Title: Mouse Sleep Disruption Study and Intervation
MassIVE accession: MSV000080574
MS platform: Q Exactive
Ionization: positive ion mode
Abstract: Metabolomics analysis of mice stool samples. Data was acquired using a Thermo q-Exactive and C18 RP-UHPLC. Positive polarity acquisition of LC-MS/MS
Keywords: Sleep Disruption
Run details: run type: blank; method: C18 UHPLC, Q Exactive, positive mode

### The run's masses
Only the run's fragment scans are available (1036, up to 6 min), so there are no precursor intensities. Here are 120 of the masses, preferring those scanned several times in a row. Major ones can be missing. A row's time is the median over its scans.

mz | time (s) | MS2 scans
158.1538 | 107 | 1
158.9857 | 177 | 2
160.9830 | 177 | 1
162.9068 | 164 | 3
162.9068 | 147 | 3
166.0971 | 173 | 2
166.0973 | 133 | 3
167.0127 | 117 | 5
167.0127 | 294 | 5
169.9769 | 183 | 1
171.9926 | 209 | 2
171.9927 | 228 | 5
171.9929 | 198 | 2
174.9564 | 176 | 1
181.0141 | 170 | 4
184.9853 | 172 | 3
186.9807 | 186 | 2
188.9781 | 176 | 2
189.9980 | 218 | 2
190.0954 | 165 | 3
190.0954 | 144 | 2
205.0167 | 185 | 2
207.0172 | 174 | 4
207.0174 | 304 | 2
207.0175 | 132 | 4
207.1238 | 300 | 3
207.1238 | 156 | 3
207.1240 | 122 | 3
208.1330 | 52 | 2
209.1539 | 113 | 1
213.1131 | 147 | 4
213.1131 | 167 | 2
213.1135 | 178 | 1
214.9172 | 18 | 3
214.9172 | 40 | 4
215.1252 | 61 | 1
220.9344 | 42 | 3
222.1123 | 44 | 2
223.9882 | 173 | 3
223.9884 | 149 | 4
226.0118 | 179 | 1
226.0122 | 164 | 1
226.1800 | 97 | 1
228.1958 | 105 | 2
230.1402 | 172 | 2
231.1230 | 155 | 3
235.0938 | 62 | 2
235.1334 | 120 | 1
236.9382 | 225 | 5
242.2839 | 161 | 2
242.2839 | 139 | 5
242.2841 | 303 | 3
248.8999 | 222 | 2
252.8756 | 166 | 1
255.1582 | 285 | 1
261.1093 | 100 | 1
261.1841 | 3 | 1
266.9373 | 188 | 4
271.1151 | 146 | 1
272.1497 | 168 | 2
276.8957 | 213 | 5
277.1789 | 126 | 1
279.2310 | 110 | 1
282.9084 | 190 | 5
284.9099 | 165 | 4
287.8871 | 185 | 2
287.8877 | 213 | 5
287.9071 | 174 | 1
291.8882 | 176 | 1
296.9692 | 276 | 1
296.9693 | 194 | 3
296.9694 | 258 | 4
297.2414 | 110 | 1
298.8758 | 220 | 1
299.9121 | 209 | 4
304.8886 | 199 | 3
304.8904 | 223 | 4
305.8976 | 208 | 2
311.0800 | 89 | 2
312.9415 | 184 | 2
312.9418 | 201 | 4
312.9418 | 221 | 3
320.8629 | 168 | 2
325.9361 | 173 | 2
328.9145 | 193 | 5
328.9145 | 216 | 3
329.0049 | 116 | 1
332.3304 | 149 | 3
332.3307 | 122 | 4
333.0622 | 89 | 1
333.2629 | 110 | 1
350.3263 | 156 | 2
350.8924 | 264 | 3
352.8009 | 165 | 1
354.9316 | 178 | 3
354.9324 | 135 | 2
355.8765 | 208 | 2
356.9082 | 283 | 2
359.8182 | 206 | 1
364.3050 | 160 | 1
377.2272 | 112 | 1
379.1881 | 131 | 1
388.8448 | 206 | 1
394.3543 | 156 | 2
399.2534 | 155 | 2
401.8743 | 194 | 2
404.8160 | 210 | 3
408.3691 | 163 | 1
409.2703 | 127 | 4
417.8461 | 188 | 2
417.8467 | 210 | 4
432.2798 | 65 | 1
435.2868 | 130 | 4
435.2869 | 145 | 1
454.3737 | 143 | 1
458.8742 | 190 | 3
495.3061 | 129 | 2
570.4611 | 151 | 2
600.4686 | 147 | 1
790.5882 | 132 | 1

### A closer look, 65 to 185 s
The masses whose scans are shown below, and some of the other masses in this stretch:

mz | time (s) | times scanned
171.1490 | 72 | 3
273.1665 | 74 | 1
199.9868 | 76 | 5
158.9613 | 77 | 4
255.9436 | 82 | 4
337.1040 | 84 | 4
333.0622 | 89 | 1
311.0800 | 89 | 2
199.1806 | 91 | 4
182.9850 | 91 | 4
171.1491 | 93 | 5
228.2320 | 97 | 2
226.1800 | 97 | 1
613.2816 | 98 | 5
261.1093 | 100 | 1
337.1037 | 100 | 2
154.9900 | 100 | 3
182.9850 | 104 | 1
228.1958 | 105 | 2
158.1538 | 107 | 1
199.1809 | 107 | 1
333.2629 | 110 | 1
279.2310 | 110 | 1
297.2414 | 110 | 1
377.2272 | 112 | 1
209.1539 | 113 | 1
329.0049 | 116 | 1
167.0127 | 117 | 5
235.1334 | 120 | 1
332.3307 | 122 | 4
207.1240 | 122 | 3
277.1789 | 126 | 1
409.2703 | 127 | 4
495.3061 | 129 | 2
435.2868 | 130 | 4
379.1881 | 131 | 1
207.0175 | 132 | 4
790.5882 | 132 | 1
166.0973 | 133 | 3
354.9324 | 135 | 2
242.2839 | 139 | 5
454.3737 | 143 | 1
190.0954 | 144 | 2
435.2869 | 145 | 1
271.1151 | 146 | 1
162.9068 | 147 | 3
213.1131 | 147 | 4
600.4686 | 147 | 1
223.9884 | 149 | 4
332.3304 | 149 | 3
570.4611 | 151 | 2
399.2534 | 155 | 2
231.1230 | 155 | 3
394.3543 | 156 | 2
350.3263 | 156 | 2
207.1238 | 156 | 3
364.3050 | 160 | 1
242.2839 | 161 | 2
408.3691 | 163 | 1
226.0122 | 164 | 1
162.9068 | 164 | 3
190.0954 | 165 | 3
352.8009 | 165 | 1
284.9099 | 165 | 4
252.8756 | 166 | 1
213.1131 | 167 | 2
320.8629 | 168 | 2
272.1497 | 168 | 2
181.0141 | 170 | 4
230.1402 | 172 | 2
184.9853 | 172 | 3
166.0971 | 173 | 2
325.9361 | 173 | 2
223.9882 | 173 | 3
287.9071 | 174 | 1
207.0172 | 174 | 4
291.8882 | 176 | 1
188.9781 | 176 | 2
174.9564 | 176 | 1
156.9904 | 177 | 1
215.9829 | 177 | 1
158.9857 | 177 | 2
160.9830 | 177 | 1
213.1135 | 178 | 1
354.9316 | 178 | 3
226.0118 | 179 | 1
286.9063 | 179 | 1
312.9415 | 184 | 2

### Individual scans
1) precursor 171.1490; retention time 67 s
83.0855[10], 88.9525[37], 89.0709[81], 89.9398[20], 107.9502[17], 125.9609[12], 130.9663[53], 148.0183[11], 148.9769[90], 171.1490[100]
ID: C9H19N2O+; most likely C9H18N2O as [M+H]+. No structure assigned. Some main peaks are unassigned, so the spectrum may be mixed.

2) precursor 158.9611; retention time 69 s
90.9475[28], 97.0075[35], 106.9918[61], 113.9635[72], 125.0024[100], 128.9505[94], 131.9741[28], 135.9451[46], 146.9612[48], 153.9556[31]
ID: Likely inorganic or metal-containing ion. (p = 0.80)

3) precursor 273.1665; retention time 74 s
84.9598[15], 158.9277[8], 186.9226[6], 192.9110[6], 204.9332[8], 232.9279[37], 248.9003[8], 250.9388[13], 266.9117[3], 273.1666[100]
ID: Likely inorganic or metal-containing ion. (p = 0.80)

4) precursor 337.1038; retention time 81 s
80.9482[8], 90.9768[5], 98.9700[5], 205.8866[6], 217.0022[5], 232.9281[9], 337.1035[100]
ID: Composition C18H18NaO5+; not identified further. Another ion of the same compound would help confirm this.

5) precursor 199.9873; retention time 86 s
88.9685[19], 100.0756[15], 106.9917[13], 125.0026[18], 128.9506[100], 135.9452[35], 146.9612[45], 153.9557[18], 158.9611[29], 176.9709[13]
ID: Likely inorganic or metal-containing ion. (p = 0.80)

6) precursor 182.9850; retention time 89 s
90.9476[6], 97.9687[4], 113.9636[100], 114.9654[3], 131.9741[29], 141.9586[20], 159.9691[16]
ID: Likely inorganic or metal-containing ion. (p = 0.80)

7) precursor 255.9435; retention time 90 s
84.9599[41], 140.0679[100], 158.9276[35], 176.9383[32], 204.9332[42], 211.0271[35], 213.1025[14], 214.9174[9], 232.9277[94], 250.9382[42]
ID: Likely inorganic or metal-containing ion. (p = 0.80)

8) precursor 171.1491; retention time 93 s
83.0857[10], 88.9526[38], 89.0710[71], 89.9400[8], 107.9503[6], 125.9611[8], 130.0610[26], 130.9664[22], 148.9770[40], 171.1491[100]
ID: C9H19N2O+; most likely C9H18N2O as [M+H]+. No structure assigned.

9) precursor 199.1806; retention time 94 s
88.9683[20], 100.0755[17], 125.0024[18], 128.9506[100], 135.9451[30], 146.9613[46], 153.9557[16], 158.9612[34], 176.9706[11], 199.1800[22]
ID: Tentative composition C11H23N2O+. A better scan would help confirm this. Some main peaks are unassigned, so the spectrum may be mixed.

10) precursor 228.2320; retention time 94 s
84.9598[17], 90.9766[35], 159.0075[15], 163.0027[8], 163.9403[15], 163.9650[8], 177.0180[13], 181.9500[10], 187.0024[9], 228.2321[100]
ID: Tentative composition C14H30NO+. A better scan would help confirm this.

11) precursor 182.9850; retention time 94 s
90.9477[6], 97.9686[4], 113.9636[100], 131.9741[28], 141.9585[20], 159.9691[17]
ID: Likely inorganic or metal-containing ion. (p = 0.80)

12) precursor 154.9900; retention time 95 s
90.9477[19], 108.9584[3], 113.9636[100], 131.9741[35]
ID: Likely inorganic or metal-containing ion. (p = 0.80)

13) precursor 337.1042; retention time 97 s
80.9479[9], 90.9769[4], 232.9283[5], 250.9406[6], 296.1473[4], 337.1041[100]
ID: Composition C18H18NaO5+; not identified further. Another ion of the same compound would help confirm this.

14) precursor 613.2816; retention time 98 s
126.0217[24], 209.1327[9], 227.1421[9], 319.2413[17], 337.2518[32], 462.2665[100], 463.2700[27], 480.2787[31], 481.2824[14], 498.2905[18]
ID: [M+NH4]+ of C26H45NO10S2; a weak lead is 3-Sulfocholyltaurine, CC(CCC(=O)NCCS(=O)(=O)O)C1CCC2C3C(O)CC4CC(OS(=O)(=O)O)CCC4(C)C3CC(O)C12C or something close to it. (p = 0.52). Class: Steroids and steroid derivatives.
Chance of each structure for C26H45NO10S2 [M+NH4]+: 3-Sulfocholyltaurine, CC(CCC(=O)NCCS(=O)(=O)O)C1CCC2C3C(O)CC4CC(OS(=O)(=O)O)CCC4(C)C3CC(O)C12C 0.14 | CC(CCC(=O)NCCS(=O)(=O)O)C1CCC2C3C(OS(=O)(=O)O)CC4CC(O)CCC4(C)C3CC(O)C12C 0.14 | CC(CCC(=O)NCCS(=O)(=O)O)C1CCC2C3C(O)CC4CC(O)CCC4(C)C3CC(OS(=O)(=O)O)C12C (in silico) 0.03 | none of these 0.69
Fragment ions: 498.2905 = C23H48NO6S2+ | 462.2665 = C22H40NO9+ | 227.1421 = C16H19O+ | 126.0217 = C2H8NO3S+

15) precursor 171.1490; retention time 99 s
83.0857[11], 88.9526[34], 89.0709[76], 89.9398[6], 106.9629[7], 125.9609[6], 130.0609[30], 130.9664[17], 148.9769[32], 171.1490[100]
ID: C9H19N2O+; most likely C9H18N2O as [M+H]+. No structure assigned.

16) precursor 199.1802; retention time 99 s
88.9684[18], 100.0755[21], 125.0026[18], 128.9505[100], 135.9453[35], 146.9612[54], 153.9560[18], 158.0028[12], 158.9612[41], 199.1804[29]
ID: Tentative composition C11H23N2O+. Another ion of the same compound would help confirm this. Some main peaks are unassigned, so the spectrum may be mixed.

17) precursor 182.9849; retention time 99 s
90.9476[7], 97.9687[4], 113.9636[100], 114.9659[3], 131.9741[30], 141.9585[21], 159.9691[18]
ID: Likely inorganic or metal-containing ion. (p = 0.80)

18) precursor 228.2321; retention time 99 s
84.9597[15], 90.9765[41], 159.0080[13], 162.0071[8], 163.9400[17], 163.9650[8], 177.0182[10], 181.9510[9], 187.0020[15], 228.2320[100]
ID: Tentative composition C14H30NO+. A better scan would help confirm this. Some main peaks are unassigned, so the spectrum may be mixed.

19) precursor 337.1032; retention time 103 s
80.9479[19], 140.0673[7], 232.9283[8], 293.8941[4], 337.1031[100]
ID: Composition C18H18NaO5+; not identified further. Another ion of the same compound would help confirm this.

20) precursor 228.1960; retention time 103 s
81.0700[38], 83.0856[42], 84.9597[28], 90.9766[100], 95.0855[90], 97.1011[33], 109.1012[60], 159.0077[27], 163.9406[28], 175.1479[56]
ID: Tentative composition C13H26NO2+. (p = 0.78).
Fragment ions: 175.1479 = C13H19+ | 109.1012 = C8H13+ | 97.1011 = C7H13+ | 95.0855 = C7H11+ | 83.0856 = C6H11+ | 81.0700 = C6H9+

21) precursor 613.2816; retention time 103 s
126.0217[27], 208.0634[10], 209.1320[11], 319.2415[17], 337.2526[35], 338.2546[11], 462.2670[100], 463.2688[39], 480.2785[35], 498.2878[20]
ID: [M+NH4]+ of C26H45NO10S2; a weak lead is 3-Sulfocholyltaurine, CC(CCC(=O)NCCS(=O)(=O)O)C1CCC2C3C(O)CC4CC(OS(=O)(=O)O)CCC4(C)C3CC(O)C12C or something close to it. (p = 0.52). Class: Steroids and steroid derivatives.
Chance of each structure for C26H45NO10S2 [M+NH4]+: 3-Sulfocholyltaurine, CC(CCC(=O)NCCS(=O)(=O)O)C1CCC2C3C(O)CC4CC(OS(=O)(=O)O)CCC4(C)C3CC(O)C12C 0.14 | CC(CCC(=O)NCCS(=O)(=O)O)C1CCC2C3C(OS(=O)(=O)O)CC4CC(O)CCC4(C)C3CC(O)C12C 0.14 | CC(CCC(=O)NCCS(=O)(=O)O)C1CCC2C3C(O)CC4CC(O)CCC4(C)C3CC(OS(=O)(=O)O)C12C (in silico) 0.03 | none of these 0.69
Fragment ions: 498.2878 = C23H48NO6S2+ | 208.0634 = C7H14NO4S+ | 126.0217 = C2H8NO3S+

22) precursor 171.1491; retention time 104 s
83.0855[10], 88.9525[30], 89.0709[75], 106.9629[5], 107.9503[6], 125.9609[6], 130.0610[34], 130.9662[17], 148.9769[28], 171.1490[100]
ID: C9H19N2O+; most likely C9H18N2O as [M+H]+. No structure assigned.

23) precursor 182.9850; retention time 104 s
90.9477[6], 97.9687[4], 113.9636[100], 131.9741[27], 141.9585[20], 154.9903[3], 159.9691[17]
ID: Likely inorganic or metal-containing ion. (p = 0.80)

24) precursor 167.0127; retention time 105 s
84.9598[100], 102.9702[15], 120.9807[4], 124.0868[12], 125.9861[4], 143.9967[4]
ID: Likely inorganic or metal-containing ion. (p = 0.80)

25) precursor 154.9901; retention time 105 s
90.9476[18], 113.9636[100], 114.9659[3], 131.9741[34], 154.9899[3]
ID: Likely inorganic or metal-containing ion. (p = 0.80)

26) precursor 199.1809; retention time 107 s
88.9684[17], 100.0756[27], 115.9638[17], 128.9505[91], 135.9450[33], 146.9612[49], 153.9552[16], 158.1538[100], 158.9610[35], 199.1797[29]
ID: Tentative composition C11H23N2O+. Another ion of the same compound would help confirm this. Some main peaks are unassigned, so the spectrum may be mixed.

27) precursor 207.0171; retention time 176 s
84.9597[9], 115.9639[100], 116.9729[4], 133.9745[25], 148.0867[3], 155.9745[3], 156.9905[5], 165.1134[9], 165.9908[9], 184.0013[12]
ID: Likely inorganic or metal-containing ion. A better scan would help confirm this. (p = 0.73)

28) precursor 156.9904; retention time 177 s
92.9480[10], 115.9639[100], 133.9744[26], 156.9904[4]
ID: Likely inorganic or metal-containing ion. (p = 0.80)

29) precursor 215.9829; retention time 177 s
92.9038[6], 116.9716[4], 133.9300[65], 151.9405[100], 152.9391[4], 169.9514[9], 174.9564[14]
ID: Likely inorganic or metal-containing ion. (p = 0.80)

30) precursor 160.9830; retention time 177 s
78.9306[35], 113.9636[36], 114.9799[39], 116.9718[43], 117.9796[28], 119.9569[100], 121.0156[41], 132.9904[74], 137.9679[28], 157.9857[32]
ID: Likely inorganic or metal-containing ion. (p = 0.80)

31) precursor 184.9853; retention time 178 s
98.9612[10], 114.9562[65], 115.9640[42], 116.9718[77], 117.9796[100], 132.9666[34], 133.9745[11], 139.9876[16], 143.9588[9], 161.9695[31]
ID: Likely inorganic or metal-containing ion. (p = 0.80)

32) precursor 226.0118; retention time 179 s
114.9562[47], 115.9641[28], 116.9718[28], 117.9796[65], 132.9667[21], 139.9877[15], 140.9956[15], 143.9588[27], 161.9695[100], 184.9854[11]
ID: Likely inorganic or metal-containing ion. (p = 0.80)

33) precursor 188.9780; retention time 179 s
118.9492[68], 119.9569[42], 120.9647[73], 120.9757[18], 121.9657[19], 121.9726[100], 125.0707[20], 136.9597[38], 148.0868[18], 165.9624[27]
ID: Likely inorganic or metal-containing ion. (p = 0.80)

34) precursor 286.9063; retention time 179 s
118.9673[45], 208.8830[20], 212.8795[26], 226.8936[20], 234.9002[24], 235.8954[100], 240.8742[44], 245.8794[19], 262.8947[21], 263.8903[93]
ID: Likely inorganic or metal-containing ion. (p = 0.80)

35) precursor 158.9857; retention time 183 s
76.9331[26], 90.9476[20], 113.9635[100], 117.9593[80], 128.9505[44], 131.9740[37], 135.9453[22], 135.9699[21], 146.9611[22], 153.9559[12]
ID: Likely inorganic or metal-containing ion. (p = 0.80)

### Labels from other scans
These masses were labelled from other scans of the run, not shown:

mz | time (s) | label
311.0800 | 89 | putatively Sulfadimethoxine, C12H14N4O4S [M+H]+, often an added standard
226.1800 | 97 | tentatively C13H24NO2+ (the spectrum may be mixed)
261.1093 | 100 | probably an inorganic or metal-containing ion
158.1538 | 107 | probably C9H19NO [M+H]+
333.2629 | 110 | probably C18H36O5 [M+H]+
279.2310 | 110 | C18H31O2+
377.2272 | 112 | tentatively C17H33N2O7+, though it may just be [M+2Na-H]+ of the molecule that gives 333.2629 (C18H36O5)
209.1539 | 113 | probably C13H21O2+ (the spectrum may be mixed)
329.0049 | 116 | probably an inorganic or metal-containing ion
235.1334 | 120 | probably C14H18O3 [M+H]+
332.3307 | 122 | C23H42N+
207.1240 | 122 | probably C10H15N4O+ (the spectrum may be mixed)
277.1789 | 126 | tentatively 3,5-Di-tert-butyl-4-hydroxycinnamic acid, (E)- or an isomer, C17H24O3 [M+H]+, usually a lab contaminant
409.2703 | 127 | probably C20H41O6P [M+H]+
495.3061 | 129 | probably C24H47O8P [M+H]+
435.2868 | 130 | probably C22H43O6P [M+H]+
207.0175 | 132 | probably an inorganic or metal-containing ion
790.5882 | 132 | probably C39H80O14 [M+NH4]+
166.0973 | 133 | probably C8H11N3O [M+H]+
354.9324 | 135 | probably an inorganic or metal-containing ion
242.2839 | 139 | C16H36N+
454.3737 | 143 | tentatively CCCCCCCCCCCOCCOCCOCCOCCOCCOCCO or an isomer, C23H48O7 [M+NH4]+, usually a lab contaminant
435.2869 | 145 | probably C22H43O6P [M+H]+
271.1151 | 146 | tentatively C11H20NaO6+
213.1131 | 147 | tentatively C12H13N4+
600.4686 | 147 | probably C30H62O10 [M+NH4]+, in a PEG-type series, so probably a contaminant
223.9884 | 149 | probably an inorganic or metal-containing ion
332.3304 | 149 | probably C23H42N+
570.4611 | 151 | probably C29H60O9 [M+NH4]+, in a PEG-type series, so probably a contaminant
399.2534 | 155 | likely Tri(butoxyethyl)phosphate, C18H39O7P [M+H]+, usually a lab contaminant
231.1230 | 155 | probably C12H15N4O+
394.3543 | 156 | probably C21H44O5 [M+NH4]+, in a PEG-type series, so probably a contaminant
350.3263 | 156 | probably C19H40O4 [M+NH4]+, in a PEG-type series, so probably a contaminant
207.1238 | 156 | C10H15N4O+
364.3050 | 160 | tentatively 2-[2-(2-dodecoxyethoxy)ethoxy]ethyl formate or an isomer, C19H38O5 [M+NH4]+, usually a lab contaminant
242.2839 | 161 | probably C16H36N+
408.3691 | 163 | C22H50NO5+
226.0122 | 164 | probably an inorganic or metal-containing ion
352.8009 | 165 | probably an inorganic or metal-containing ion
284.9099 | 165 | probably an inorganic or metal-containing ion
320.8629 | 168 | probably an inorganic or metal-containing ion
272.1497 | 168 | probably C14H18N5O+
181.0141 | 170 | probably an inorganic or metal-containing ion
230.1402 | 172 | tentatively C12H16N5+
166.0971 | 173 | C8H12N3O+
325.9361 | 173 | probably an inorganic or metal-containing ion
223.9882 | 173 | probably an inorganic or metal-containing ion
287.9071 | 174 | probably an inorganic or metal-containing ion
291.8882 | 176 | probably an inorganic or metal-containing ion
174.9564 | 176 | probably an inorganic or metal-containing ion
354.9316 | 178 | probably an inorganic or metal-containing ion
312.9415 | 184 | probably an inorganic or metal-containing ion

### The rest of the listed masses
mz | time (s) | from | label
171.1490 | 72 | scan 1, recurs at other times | probably C9H18N2O [M+H]+ (the spectrum may be mixed) (perhaps background, or a peak's tail)
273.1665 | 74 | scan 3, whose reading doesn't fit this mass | unknown
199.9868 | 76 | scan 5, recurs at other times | probably an inorganic or metal-containing ion (perhaps background, or a peak's tail)
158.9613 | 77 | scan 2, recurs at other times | probably an inorganic or metal-containing ion (perhaps background, or a peak's tail)
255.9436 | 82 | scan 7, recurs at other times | probably an inorganic or metal-containing ion (perhaps background, or a peak's tail)
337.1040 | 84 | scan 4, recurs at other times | probably C18H18NaO5+ (perhaps background, or a peak's tail)
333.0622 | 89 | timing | probably [M+Na]+ of the molecule that gives 311.0800 (putatively Sulfadimethoxine), often an added standard
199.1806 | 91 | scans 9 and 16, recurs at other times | tentatively C11H23N2O+ (the spectrum may be mixed) (perhaps background, or a peak's tail)
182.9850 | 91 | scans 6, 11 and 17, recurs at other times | probably an inorganic or metal-containing ion (perhaps background, or a peak's tail)
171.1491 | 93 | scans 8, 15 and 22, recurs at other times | probably C9H18N2O [M+H]+ (perhaps background, or a peak's tail)
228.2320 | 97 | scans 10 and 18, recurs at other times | tentatively C14H30NO+ (perhaps background, or a peak's tail)
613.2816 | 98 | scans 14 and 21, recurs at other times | tentatively 3-Sulfocholyltaurine or an isomer, C26H45NO10S2 [M+NH4]+ (perhaps background, or a peak's tail)
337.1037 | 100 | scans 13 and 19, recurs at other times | probably C18H18NaO5+ (perhaps background, or a peak's tail)
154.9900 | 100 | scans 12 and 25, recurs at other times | probably an inorganic or metal-containing ion (perhaps background, or a peak's tail)
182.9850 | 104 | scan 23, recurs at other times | probably an inorganic or metal-containing ion (perhaps background, or a peak's tail)
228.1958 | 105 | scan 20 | tentatively C13H26NO2+
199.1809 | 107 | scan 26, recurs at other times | tentatively C11H23N2O+ (the spectrum may be mixed) (perhaps background, or a peak's tail)
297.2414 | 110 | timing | probably [M+H-2H2O]+ of the molecule that gives 333.2629 (C18H36O5)
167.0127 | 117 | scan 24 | probably an inorganic or metal-containing ion
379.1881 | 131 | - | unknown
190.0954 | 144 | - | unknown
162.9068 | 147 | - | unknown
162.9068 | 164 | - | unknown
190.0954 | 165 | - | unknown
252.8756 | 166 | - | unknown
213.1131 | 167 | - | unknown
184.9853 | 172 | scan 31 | probably an inorganic or metal-containing ion
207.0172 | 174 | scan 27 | probably an inorganic or metal-containing ion
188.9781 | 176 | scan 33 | probably an inorganic or metal-containing ion
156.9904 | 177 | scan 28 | probably an inorganic or metal-containing ion
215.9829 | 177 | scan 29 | probably an inorganic or metal-containing ion
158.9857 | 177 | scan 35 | probably an inorganic or metal-containing ion
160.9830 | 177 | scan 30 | probably an inorganic or metal-containing ion
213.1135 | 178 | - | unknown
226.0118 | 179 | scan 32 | probably an inorganic or metal-containing ion
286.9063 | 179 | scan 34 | probably an inorganic or metal-containing ion

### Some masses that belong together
- At 89 s, 2 masses probably come from one molecule, putatively Sulfadimethoxine (C12H14N4O4S), often an added standard: 311.0800 [M+H]+ and 333.0622 [M+Na]+.
- At 110 s, 2 masses probably come from one molecule, C18H36O5: 333.2629 [M+H]+ and 297.2414 [M+H-2H2O]+.